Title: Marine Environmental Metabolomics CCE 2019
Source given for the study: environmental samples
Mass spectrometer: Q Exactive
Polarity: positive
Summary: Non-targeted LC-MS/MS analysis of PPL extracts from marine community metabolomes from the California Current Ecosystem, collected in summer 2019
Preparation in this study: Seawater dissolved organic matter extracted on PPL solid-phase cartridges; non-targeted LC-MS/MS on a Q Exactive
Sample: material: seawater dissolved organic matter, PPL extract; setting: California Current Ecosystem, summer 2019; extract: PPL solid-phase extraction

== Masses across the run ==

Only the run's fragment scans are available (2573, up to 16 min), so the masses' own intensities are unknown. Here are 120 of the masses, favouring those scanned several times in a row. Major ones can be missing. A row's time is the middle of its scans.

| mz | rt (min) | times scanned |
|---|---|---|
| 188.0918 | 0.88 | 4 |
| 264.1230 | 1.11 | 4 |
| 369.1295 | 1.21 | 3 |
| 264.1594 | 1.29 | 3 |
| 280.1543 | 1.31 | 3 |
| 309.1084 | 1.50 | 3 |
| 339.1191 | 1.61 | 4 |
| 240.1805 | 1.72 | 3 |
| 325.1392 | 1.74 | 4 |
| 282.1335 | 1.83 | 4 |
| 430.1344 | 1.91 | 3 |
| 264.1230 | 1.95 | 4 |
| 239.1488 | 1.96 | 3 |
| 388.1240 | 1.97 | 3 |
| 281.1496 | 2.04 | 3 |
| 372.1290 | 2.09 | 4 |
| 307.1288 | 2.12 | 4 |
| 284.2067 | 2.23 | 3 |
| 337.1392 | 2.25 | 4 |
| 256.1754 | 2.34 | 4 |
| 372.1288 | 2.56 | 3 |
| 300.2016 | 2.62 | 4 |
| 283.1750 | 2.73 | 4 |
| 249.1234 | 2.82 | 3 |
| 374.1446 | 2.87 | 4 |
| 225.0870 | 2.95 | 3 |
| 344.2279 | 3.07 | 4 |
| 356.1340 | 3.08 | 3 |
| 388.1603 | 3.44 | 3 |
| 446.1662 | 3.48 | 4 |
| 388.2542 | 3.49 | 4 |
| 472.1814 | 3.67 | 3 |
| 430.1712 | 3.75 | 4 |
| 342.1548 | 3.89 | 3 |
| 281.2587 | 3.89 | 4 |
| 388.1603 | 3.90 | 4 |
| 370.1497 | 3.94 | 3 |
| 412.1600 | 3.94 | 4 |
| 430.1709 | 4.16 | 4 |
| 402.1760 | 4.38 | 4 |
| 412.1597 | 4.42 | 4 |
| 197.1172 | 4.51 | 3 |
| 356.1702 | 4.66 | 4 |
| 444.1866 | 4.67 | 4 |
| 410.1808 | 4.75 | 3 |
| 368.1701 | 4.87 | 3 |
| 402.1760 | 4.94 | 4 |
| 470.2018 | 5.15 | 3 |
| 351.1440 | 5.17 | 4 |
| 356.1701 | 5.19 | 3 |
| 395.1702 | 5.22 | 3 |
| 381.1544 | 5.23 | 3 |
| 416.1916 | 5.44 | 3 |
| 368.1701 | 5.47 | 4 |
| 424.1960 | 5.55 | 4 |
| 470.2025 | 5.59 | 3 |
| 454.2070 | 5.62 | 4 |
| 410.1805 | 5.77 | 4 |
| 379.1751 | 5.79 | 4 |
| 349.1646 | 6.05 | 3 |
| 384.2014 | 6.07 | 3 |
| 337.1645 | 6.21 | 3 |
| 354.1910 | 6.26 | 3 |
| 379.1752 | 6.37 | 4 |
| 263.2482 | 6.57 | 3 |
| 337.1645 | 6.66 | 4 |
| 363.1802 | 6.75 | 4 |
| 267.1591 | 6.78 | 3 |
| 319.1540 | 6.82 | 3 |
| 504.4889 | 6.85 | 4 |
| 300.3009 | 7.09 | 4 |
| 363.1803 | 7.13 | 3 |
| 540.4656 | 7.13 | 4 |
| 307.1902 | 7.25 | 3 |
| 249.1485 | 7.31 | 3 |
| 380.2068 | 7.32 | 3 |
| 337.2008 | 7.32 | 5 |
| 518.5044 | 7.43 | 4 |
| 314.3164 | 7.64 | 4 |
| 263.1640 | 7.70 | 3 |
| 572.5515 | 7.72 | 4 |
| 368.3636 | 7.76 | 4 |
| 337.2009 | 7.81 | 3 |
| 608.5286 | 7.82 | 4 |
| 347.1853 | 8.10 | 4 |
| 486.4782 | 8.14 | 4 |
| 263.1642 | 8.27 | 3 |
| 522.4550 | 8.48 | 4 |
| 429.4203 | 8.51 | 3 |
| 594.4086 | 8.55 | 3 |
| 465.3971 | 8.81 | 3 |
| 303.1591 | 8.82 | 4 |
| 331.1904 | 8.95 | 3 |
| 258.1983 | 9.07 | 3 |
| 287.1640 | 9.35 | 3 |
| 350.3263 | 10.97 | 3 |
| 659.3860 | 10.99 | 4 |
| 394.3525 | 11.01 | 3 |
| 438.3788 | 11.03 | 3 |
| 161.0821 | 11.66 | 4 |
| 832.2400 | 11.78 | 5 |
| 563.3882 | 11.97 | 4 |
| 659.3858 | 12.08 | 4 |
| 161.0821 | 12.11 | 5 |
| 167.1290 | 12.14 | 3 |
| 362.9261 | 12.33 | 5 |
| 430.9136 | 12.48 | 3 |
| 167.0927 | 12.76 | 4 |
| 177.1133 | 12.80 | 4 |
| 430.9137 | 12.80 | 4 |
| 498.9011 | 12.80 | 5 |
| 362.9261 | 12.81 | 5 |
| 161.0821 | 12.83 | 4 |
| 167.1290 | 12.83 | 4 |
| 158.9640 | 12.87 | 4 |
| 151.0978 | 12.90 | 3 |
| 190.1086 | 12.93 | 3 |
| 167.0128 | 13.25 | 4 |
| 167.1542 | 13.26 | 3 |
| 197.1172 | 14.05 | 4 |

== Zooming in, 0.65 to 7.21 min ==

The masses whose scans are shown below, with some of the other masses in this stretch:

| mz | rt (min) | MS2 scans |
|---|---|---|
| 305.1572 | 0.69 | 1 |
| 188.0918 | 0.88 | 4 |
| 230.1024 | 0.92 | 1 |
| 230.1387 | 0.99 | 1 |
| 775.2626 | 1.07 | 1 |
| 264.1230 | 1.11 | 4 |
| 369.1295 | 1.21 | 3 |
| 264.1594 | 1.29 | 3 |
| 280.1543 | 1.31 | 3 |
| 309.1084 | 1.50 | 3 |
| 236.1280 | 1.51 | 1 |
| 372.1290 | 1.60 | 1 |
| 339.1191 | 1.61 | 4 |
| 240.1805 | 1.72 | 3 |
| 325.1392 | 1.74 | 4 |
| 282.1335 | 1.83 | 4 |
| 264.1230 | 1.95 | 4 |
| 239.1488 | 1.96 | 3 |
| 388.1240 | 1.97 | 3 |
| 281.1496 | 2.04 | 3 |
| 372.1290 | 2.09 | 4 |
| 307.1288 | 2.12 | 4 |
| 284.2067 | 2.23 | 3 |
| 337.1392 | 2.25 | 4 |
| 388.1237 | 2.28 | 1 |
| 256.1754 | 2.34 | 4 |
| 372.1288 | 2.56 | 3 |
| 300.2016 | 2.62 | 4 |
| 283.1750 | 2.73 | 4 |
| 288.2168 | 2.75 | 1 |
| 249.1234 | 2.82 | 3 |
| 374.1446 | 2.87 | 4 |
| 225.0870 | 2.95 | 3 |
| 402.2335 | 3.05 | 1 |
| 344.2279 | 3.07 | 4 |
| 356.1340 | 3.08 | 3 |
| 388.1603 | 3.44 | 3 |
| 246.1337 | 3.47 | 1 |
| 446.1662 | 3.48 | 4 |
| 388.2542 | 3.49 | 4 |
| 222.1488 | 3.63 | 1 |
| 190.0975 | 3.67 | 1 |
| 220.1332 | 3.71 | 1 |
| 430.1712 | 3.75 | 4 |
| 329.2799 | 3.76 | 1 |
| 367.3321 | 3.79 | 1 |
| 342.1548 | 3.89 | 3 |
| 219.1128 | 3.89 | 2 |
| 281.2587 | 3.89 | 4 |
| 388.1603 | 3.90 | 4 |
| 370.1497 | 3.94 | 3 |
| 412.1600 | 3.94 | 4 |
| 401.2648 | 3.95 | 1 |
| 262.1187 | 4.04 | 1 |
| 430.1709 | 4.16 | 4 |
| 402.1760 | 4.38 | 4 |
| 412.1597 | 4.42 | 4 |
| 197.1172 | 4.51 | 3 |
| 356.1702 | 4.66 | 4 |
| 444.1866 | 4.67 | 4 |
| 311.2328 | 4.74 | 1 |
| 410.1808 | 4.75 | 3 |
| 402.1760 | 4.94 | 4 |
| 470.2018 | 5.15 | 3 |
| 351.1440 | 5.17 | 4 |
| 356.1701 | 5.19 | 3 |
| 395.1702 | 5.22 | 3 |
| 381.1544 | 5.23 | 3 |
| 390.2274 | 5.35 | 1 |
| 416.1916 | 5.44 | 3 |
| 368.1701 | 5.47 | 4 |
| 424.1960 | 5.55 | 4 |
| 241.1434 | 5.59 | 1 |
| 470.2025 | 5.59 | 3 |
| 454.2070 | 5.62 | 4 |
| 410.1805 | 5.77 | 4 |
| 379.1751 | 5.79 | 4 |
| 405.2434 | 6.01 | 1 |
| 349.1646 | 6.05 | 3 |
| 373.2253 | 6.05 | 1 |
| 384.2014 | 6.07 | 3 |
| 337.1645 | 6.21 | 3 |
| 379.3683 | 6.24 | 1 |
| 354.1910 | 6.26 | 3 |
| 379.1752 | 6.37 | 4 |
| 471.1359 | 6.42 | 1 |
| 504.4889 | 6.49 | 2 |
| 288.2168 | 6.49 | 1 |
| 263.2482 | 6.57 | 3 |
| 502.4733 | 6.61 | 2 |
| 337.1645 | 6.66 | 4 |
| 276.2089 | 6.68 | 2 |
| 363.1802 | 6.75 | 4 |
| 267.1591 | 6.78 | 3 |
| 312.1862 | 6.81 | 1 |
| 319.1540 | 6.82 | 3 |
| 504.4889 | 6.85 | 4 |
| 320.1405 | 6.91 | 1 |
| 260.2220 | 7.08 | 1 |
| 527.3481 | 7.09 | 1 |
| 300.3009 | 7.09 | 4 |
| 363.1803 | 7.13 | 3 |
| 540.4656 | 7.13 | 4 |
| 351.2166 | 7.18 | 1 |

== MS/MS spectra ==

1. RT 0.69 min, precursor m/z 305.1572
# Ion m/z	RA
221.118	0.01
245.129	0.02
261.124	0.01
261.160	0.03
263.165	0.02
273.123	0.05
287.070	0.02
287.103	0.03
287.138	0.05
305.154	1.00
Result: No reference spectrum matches. No formula scored well.

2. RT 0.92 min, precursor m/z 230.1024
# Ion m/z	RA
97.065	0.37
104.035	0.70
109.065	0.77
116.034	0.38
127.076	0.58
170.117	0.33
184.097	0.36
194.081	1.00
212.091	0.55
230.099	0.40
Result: Likely formula C10H15NO5 ([M+H]+, ion C10H16NO5+). Estimated probability 0.86.
Peak formulas, by exact mass:
  97.065 C6H9O+ loss of C4H7NO4
  104.035 C3H6NO3+ loss of C7H10O2
  109.065 C7H9O+ loss of C3H7NO4
  116.034 C4H6NO3+ loss of C6H10O2
  127.076 C7H11O2+ loss of C3H5NO3
  184.097 C9H14NO3+ loss of CH2O2
  194.081 C10H12NO3+ loss of 2 H2O
  212.091 C10H14NO4+ loss of H2O

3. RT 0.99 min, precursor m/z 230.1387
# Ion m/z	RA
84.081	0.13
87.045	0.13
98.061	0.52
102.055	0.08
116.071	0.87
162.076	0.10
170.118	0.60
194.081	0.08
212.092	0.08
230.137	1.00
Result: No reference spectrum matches. No formula scored well. Mass differences fit C2H4O2 to 170.118, C5H8 to 162.076, C6H10O4 to 84.081. Small ions: 116.071 C5H10NO2+, 102.055 C4H8NO2+, 98.061 C5H8NO+, 87.045 C4H7O2+, 84.081 C5H10N+.

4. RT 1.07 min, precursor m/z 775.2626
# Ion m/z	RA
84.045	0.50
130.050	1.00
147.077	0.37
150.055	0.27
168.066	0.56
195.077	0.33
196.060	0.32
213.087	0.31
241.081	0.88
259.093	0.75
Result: Likely formula C30H42N6O18 ([M+H]+, ion C30H43N6O18+). Estimated probability 0.89. Likely class: Carboxylic acids and derivatives.
Peak formulas, by exact mass:
  84.045 C4H6NO+
  130.050 C5H8NO3+
  147.077 C5H11N2O3+
  150.055 C8H8NO2+
  168.066 C8H10NO3+
  195.077 C9H11N2O3+
  196.060 C9H10NO4+
  213.087 C9H13N2O4+
  241.081 C8H11N5O4+•
  259.093 C10H15N2O6+

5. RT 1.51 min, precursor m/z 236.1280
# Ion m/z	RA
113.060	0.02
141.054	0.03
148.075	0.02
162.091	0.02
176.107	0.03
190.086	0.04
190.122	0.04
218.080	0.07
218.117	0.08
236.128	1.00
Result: Composition C13H18NO3+; not identified further. This scan alone may not settle the call.

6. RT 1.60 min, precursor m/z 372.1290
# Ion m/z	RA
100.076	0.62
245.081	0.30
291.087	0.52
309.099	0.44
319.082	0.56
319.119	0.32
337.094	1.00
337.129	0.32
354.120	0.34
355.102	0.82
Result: Composition C16H22NO9+; not identified further. Estimated probability 1.00.
Peak formulas, by exact mass:
  245.081 C14H13O4+
  291.087 C15H15O6+
  319.082 C16H15O7+ loss of 2 H2O + NH3
  354.120 C16H20NO8+ loss of H2O
  355.102 C16H19O9+ loss of NH3

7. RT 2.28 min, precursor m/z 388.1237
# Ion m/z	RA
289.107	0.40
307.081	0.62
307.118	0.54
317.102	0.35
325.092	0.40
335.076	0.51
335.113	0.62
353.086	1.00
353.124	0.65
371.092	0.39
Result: Likely formula C16H18O10 ([M+NH4]+, ion C16H22NO10+).

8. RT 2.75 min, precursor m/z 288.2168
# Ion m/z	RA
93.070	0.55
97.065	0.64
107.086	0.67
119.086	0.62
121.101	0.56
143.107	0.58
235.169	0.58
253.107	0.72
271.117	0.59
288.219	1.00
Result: Likely formula C15H26O4 ([M+NH4]+, ion C15H30NO4+). Estimated probability 0.98.
Peak formulas, by exact mass:
  93.070 C7H9+
  97.065 C6H9O+ loss of C9H21NO3
  107.086 C8H11+
  119.086 C9H11+
  143.107 C8H15O2+ loss of C7H15NO2
  235.169 C15H23O2+ loss of 2 H2O + NH3
  288.219 precursor

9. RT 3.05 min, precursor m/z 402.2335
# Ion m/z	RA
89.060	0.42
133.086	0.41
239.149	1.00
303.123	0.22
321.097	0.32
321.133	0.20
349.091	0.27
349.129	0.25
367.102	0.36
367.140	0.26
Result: Ion formula probably C16H36NO10+. This spectrum alone may not be enough to confirm it. Much of the strong signal is not assigned to this ion.

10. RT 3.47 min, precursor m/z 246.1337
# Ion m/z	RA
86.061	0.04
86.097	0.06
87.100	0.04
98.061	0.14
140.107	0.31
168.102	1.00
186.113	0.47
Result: Likely formula C11H19NO5 ([M+H]+, ion C11H20NO5+). Estimated probability 0.86.
Peak formulas, by exact mass:
  86.061 C4H8NO+ loss of C7H12O4
  86.097 C5H12N+ loss of C6H8O5
  98.061 C5H8NO+ loss of C6H12O4
  140.107 C8H14NO+ loss of C3H6O4
  168.102 C9H14NO2+ loss of C2H6O3
  186.113 C9H16NO3+ loss of C2H4O2

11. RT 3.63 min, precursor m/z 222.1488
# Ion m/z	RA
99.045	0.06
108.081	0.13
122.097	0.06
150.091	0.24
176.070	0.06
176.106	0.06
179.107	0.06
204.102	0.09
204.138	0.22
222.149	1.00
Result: Composition C13H20NO2+; not identified further. Estimated probability 1.00.
Peak formulas, by exact mass:
  99.045 C5H7O2+ loss of C8H13N
  108.081 C7H10N+ loss of C6H10O2
  122.097 C8H12N+ loss of C5H8O2
  150.091 C9H12NO+ loss of C4H8O
  179.107 C11H15O2+ loss of C2H5N
  204.138 C13H18NO+ loss of H2O
  222.149 precursor

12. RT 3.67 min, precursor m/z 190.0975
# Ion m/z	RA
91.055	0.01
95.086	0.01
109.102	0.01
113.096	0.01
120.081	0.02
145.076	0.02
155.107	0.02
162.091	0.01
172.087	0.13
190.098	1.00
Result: Composition C10H12N3O+; not identified further. Estimated probability 1.00.
Peak formulas, by exact mass:
  91.055 C7H7+ loss of C3H5N3O
  95.086 C7H11+ loss of C3HN3O
  120.081 C8H10N+ loss of C2H2N2O
  145.076 C9H9N2+ loss of CH3NO
  172.087 C10H10N3+ loss of H2O
  190.098 precursor

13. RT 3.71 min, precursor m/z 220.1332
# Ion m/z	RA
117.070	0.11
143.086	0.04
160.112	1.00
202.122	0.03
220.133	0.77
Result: Composition C13H18NO2+; not identified further. Estimated probability 0.99.
Candidates for C13H17NO2 [M+H]+, with the chance of each:
  methyl (2S,5R)-5-benzylpyrrolidine-2-carboxylate, COC(=O)C1CCC(Cc2ccccc2)N1, p=30%
  methyl 6-phenylpiperidine-2-carboxylate, COC(=O)C1CCCC(c2ccccc2)N1, p=3%
  something else, p=67%
Peak formulas, by exact mass:
  117.070 C9H9+ loss of C4H9NO2
  143.086 C11H11+ loss of C2H7NO2
  160.112 C11H14N+ loss of C2H4O2
  220.133 precursor

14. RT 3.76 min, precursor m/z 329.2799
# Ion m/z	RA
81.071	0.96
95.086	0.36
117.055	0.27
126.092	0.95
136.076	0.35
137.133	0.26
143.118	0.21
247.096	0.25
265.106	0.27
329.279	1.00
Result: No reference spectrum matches. Candidate ion formulas, none certain: C18H37N2O3+, score 0.59. The first would be C18H36N2O3 as [M+H]+. If C18H37N2O3+: fragments: 143.118 C7H15N2O+, 137.133 C10H17+, 136.076 C8H10NO+, 126.092 C7H12NO+, 117.055 C5H9O3+, 95.086 C7H11+, 81.071 C6H9+.

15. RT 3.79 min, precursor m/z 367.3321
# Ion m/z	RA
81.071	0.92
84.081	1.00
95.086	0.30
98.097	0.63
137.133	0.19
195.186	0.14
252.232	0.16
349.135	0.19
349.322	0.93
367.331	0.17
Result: Likely formula C22H42N2O2 ([M+H]+, ion C22H43N2O2+). Estimated probability 0.77.
Peak formulas, by exact mass:
  81.071 C6H9+
  84.081 C5H10N+
  95.086 C7H11+
  98.097 C6H12N+
  137.133 C10H17+
  195.186 C12H23N2+ loss of C10H20O2
  252.232 C16H30NO+ loss of C6H13NO
  349.322 C22H41N2O+ loss of H2O
  367.331 precursor

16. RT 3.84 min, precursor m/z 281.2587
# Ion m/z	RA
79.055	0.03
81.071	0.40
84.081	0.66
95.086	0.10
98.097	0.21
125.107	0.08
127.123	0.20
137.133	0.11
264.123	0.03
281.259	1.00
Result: Composition C17H33N2O+; not identified further. Estimated probability 0.99.
Peak formulas, by exact mass:
  79.055 C6H7+
  81.071 C6H9+
  84.081 C5H10N+ loss of C12H23NO
  95.086 C7H11+ loss of C10H22N2O
  98.097 C6H12N+ loss of C11H21NO
  125.107 C7H13N2+ loss of C10H20O
  127.123 C7H15N2+ loss of C10H18O
  137.133 C10H17+ loss of C7H16N2O
  281.259 precursor

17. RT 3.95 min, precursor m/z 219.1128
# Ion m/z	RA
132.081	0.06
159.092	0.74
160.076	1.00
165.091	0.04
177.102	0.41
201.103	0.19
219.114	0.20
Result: Likely formula C12H14N2O2 ([M+H]+, ion C12H15N2O2+). Estimated probability 1.00. Likely class: Indoles and derivatives.
Candidates for C12H14N2O2 [M+H]+, with the chance of each:
  N-Acetylserotonin, CC(=O)NCCc1c[nH]c2ccc(O)cc12, p=11%
  3a-acetoxyl-1,2,3,3a,8,8a-hexahydropyrrolo-[2,3-b]indol, CC(=O)OC12CCNC1Nc1ccccc12, p=3%
  something else, p=86%
Peak formulas, by exact mass:
  132.081 C9H10N+ loss of C3H5NO2
  159.092 C10H11N2+ loss of C2H4O2
  160.076 C10H10NO+ loss of C2H5NO
  165.091 C10H13O2+ loss of C2H2N2
  177.102 C10H13N2O+ loss of C2H2O
  201.103 C12H13N2O+ loss of H2O
  219.114 precursor

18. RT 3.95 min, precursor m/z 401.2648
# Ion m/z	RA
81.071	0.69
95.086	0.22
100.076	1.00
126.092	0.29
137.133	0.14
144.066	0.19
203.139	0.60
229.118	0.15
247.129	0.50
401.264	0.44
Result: Ion formula probably C20H37N2O6+. Estimated probability 0.77.
Peak formulas, by exact mass:
  81.071 C6H9+
  95.086 C7H11+
  100.076 C5H10NO+
  126.092 C7H12NO+
  137.133 C10H17+
  144.066 C6H10NO3+
  203.139 C9H19N2O3+ loss of C11H18O3
  229.118 C10H17N2O4+ loss of C10H20O2
  247.129 C10H19N2O5+ loss of C10H18O
  401.264 precursor

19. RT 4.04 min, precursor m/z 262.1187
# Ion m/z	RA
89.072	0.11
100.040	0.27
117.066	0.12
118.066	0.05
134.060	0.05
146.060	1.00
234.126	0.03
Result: Likely formula C13H15N3O3 ([M+H]+, ion C13H16N3O3+). Estimated probability 0.78.
Peak formulas, by exact mass:
  89.072 C3H9N2O+ loss of C10H7NO2
  100.040 C4H6NO2+ loss of C9H10N2O
  117.066 C4H9N2O2+ loss of C9H7NO
  118.066 C8H8N+ loss of C5H8N2O3
  134.060 C8H8NO+ loss of C5H8N2O2
  146.060 C9H8NO+ loss of C4H8N2O2

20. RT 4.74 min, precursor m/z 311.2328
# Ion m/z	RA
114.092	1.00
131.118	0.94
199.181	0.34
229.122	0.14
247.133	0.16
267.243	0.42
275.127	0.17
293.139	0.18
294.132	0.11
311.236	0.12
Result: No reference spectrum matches. Candidate ion formulas, none certain: C17H31N2O3+, score 0.51. The first would be C17H30N2O3 as [M+H]+. If C17H31N2O3+: assigned product ions: 267.243 C16H31N2O+, 199.181 C11H23N2O+, 131.118 C6H15N2O+, 114.092 C6H12NO+. Mass differences fit CO2 to 267.243.

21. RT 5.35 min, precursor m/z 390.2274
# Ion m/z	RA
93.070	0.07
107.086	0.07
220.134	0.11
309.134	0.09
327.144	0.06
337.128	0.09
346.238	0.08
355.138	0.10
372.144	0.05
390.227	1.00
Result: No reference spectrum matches. No formula scored well. Mass differences fit CO2 to 346.238. Small ions: 107.086 C8H11+, 93.070 C7H9+.

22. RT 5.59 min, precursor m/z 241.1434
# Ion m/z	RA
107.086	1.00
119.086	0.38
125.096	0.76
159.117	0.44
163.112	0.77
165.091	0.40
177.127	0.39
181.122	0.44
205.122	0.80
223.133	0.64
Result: Likely formula C13H20O4 ([M+H]+, ion C13H21O4+). Estimated probability 0.86.
Peak formulas, by exact mass:
  107.086 C8H11+ loss of C5H10O4
  119.086 C9H11+ loss of C4H10O4
  125.096 C8H13O+ loss of C5H8O3
  159.117 C12H15+
  163.112 C11H15O+ loss of C2H6O3
  165.091 C10H13O2+ loss of C3H8O2
  177.127 C12H17O+ loss of CH2O2 + H2O
  181.122 C11H17O2+ loss of C2H4O2
  205.122 C13H17O2+ loss of 2 H2O
  223.133 C13H19O3+ loss of H2O

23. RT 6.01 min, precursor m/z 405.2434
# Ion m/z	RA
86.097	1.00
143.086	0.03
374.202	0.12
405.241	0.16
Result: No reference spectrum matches. No formula scored well. Mass differences fit CH5N to 374.202. Small ions: 86.097 C5H12N+. Commonly read as 86.097 (leucine or isoleucine immonium), though other structures fit.

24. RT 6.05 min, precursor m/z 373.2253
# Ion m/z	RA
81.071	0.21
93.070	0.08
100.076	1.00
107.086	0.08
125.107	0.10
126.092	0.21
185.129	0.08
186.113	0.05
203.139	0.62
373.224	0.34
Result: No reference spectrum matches. No formula scored well. Small ions: 126.092 C7H12NO+, 125.107 C7H13N2+, 107.086 C8H11+, 100.076 C5H10NO+, 93.070 C7H9+, 81.071 C6H9+.

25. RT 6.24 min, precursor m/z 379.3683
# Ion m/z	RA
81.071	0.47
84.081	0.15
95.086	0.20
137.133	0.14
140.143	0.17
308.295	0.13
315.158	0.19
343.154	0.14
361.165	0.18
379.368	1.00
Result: Likely formula C24H46N2O ([M+H]+, ion C24H47N2O+). Estimated probability 0.75.
Peak formulas, by exact mass:
  81.071 C6H9+
  84.081 C5H10N+
  95.086 C7H11+
  137.133 C10H17+
  140.143 C9H18N+
  308.295 C20H38NO+ loss of C4H9N
  379.368 precursor

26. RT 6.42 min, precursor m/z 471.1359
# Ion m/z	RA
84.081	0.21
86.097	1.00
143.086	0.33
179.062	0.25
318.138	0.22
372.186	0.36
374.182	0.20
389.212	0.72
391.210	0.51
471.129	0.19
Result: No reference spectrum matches. No formula scored well. Small ions: 143.086 C11H11+, 86.097 C5H12N+, 84.081 C5H10N+. Commonly read as 86.097 (leucine or isoleucine immonium), 84.081 (lysine or pipecolate immonium), though other structures fit.

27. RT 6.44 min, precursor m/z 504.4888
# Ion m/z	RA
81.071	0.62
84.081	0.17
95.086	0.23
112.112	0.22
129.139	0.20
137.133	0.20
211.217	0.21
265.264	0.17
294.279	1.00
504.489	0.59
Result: Ion formula probably C32H62N3O+. Another ion of the same compound would help confirm this. Estimated probability 0.75.
Peak formulas, by exact mass:
  81.071 C6H9+
  84.081 C5H10N+
  95.086 C7H11+
  112.112 C7H14N+
  129.139 C7H17N2+
  137.133 C10H17+
  211.217 C13H27N2+
  265.264 C17H33N2+
  294.279 C19H36NO+
  504.489 precursor

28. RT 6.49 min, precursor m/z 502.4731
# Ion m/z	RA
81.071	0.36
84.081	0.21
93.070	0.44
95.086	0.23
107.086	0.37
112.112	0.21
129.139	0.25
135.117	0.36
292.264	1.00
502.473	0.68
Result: Ion formula probably C32H60N3O+. Estimated probability 0.53.
Peak formulas, by exact mass:
  81.071 C6H9+
  84.081 C5H10N+
  93.070 C7H9+
  95.086 C7H11+
  107.086 C8H11+
  112.112 C7H14N+
  129.139 C7H17N2+
  135.117 C10H15+
  292.264 C19H34NO+
  502.473 precursor

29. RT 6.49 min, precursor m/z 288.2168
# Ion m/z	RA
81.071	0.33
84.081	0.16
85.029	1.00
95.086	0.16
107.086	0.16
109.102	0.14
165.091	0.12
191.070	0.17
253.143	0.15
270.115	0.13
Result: Ion formula probably C15H30NO4+. Estimated probability 0.89.
Peak formulas, by exact mass:
  81.071 C6H9+
  84.081 C5H10N+
  85.029 C4H5O2+
  95.086 C7H11+ loss of C8H19NO4
  107.086 C8H11+
  109.102 C8H13+ loss of C7H17NO4

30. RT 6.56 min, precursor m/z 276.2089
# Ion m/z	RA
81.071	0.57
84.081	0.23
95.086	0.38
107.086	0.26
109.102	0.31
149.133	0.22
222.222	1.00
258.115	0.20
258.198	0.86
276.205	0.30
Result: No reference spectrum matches. Candidate ion formulas, none certain: C15H31ClNO+, score 0.21. Mass differences fit H2O to 258.198. Small ions: 149.133 C11H17+, 109.102 C8H13+, 107.086 C8H11+, 95.086 C7H11+, 84.081 C5H10N+, 81.071 C6H9+. Commonly read as 84.081 (lysine or pipecolate immonium), though other structures fit.

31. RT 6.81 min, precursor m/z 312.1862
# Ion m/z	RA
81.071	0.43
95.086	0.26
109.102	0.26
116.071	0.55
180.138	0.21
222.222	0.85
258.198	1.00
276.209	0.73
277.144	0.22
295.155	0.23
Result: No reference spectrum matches. No formula scored well. Small ions: 109.102 C8H13+, 95.086 C7H11+, 81.071 C6H9+.

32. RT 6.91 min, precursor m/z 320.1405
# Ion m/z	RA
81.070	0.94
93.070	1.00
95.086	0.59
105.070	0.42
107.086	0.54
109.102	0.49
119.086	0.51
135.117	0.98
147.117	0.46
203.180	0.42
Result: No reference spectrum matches. No formula scored well. Small ions: 135.117 C10H15+, 119.086 C9H11+, 109.102 C8H13+, 107.086 C8H11+, 105.070 C8H9+, 95.086 C7H11+, 93.070 C7H9+, 81.070 C6H9+.

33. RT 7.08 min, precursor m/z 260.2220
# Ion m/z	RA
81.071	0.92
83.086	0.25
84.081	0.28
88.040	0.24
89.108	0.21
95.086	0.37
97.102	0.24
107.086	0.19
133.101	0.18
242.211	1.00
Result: Composition C14H30NO3+; not identified further. This scan alone may not settle the call. Estimated probability 0.96.
Peak formulas, by exact mass:
  81.071 C6H9+
  83.086 C6H11+ loss of C8H19NO3
  84.081 C5H10N+ loss of C9H20O3
  88.040 C3H6NO2+ loss of C11H24O
  95.086 C7H11+
  97.102 C7H13+ loss of C7H17NO3
  107.086 C8H11+
  242.211 C14H28NO2+ loss of H2O

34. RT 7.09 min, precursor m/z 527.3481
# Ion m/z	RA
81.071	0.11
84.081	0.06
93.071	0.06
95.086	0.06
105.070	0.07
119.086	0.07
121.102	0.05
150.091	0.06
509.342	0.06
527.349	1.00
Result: Ion formula probably C31H47N2O5+. Estimated probability 0.79.
Peak formulas, by exact mass:
  81.071 C6H9+
  84.081 C5H10N+
  93.071 C7H9+
  95.086 C7H11+
  105.070 C8H9+
  119.086 C9H11+
  527.349 precursor

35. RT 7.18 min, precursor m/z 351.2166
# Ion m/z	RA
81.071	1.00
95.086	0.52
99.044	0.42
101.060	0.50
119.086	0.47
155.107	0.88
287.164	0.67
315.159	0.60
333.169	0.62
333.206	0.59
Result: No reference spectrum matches. No formula scored well. Mass differences fit H2O to 333.206. Small ions: 119.086 C9H11+, 101.060 C5H9O2+, 99.044 C5H7O2+, 95.086 C7H11+, 81.071 C6H9+.

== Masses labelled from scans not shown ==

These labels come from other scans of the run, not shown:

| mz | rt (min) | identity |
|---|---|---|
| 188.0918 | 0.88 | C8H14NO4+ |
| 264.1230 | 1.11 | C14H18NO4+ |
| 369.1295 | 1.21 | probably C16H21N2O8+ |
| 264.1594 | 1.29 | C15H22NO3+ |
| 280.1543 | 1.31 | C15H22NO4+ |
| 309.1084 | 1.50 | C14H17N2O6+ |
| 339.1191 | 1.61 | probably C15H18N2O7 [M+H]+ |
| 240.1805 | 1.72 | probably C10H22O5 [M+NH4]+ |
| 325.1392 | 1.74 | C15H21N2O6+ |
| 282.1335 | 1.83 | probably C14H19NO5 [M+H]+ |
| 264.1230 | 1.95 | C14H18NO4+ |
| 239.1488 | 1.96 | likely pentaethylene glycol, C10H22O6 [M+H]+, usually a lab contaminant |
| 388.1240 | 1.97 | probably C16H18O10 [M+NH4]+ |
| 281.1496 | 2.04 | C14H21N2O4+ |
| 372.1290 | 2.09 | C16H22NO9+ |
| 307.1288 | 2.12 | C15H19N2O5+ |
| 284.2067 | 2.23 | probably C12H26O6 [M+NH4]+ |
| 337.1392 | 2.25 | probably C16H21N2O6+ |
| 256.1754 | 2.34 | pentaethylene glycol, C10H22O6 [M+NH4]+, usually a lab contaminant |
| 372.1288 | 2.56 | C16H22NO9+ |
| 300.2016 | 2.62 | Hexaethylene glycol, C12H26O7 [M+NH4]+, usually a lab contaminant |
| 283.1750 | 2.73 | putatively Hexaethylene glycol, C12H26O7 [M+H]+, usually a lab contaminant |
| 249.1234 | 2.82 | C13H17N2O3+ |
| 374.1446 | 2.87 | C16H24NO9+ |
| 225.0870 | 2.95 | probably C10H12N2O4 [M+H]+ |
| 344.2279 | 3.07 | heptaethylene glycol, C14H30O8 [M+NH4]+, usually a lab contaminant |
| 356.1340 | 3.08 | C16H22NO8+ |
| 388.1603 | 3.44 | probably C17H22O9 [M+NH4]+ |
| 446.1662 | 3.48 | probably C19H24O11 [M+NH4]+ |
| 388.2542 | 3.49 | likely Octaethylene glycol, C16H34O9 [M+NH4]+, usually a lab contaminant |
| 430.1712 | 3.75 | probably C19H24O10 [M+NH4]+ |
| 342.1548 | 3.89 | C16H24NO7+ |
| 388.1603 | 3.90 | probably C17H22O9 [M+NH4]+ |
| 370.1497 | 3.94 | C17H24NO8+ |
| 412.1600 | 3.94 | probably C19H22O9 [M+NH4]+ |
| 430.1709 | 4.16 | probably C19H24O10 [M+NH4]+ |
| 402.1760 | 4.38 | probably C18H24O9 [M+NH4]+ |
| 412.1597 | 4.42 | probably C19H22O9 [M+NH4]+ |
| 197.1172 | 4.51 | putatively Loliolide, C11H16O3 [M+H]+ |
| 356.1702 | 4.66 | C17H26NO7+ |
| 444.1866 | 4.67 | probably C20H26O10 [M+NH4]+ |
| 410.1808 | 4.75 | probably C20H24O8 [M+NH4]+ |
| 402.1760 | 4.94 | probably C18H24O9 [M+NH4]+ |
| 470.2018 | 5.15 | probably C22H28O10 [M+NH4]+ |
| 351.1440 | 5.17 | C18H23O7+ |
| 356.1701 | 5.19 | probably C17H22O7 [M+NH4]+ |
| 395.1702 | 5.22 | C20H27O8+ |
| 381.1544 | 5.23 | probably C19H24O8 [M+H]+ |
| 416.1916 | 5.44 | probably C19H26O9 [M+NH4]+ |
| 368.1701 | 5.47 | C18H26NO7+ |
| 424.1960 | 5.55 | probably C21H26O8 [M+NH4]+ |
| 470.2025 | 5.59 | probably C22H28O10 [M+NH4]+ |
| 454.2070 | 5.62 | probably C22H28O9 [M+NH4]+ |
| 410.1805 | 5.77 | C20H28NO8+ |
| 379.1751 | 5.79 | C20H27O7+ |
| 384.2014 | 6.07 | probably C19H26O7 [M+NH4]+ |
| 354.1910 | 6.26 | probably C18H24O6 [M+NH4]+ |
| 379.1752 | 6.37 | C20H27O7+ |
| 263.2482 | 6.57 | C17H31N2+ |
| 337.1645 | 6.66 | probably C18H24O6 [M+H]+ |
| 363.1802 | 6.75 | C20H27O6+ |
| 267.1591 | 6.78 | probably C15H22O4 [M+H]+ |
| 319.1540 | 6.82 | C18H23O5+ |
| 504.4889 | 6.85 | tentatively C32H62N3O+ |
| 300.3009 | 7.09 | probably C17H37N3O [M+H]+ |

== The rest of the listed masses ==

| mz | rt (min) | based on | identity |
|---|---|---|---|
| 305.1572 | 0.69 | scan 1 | no label |
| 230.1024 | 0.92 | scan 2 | probably C10H15NO5 [M+H]+ |
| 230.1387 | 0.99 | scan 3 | no label |
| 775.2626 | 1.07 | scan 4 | probably C30H42N6O18 [M+H]+ |
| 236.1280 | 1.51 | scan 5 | probably C13H18NO3+ |
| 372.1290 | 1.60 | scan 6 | C16H22NO9+ |
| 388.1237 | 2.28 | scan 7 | probably C16H18O10 [M+NH4]+ |
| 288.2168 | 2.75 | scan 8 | probably C15H26O4 [M+NH4]+ |
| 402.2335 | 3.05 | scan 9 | tentatively C16H36NO10+ (the spectrum may be mixed) |
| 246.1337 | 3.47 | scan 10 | probably C11H19NO5 [M+H]+ |
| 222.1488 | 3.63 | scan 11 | C13H20NO2+ |
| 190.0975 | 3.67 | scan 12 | C10H12N3O+ |
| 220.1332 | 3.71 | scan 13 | C13H18NO2+ |
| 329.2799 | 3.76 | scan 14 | no label |
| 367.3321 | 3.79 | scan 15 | probably C22H42N2O2 [M+H]+ |
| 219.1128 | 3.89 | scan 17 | probably C12H14N2O2 [M+H]+ |
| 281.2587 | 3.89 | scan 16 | C17H33N2O+ |
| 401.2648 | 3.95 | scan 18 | tentatively C20H37N2O6+ |
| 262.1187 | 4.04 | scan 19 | probably C13H15N3O3 [M+H]+ |
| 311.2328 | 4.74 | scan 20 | no label |
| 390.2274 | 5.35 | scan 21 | no label |
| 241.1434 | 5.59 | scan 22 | probably C13H20O4 [M+H]+ |
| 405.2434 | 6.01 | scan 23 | no label |
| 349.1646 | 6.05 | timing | probably [M+H-H2O]+ of the molecule that gives 384.2014 (C19H26O7) |
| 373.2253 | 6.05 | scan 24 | no label |
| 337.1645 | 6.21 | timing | probably [M+H]+ of the molecule that gives 354.1910 (C18H24O6) |
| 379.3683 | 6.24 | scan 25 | probably C24H46N2O [M+H]+ |
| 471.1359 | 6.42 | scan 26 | no label |
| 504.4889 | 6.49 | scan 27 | tentatively C32H62N3O+ |
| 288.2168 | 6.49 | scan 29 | tentatively C15H30NO4+ |
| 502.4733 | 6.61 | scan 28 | tentatively C32H60N3O+ |
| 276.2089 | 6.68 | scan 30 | no label |
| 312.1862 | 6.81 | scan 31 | no label |
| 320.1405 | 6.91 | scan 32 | no label |
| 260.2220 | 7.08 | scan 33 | probably C14H30NO3+ |
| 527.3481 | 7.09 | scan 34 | tentatively C31H47N2O5+ |
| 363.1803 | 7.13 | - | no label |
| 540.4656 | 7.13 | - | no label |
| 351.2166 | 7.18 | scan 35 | no label |

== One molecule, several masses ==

- At 6.07 min, 2 masses probably come from one molecule, C19H26O7: 384.2014 [M+NH4]+ and 349.1646 [M+H-H2O]+.
- At 6.26 min, 2 masses probably come from one molecule, C18H24O6: 354.1910 [M+NH4]+ and 337.1645 [M+H]+.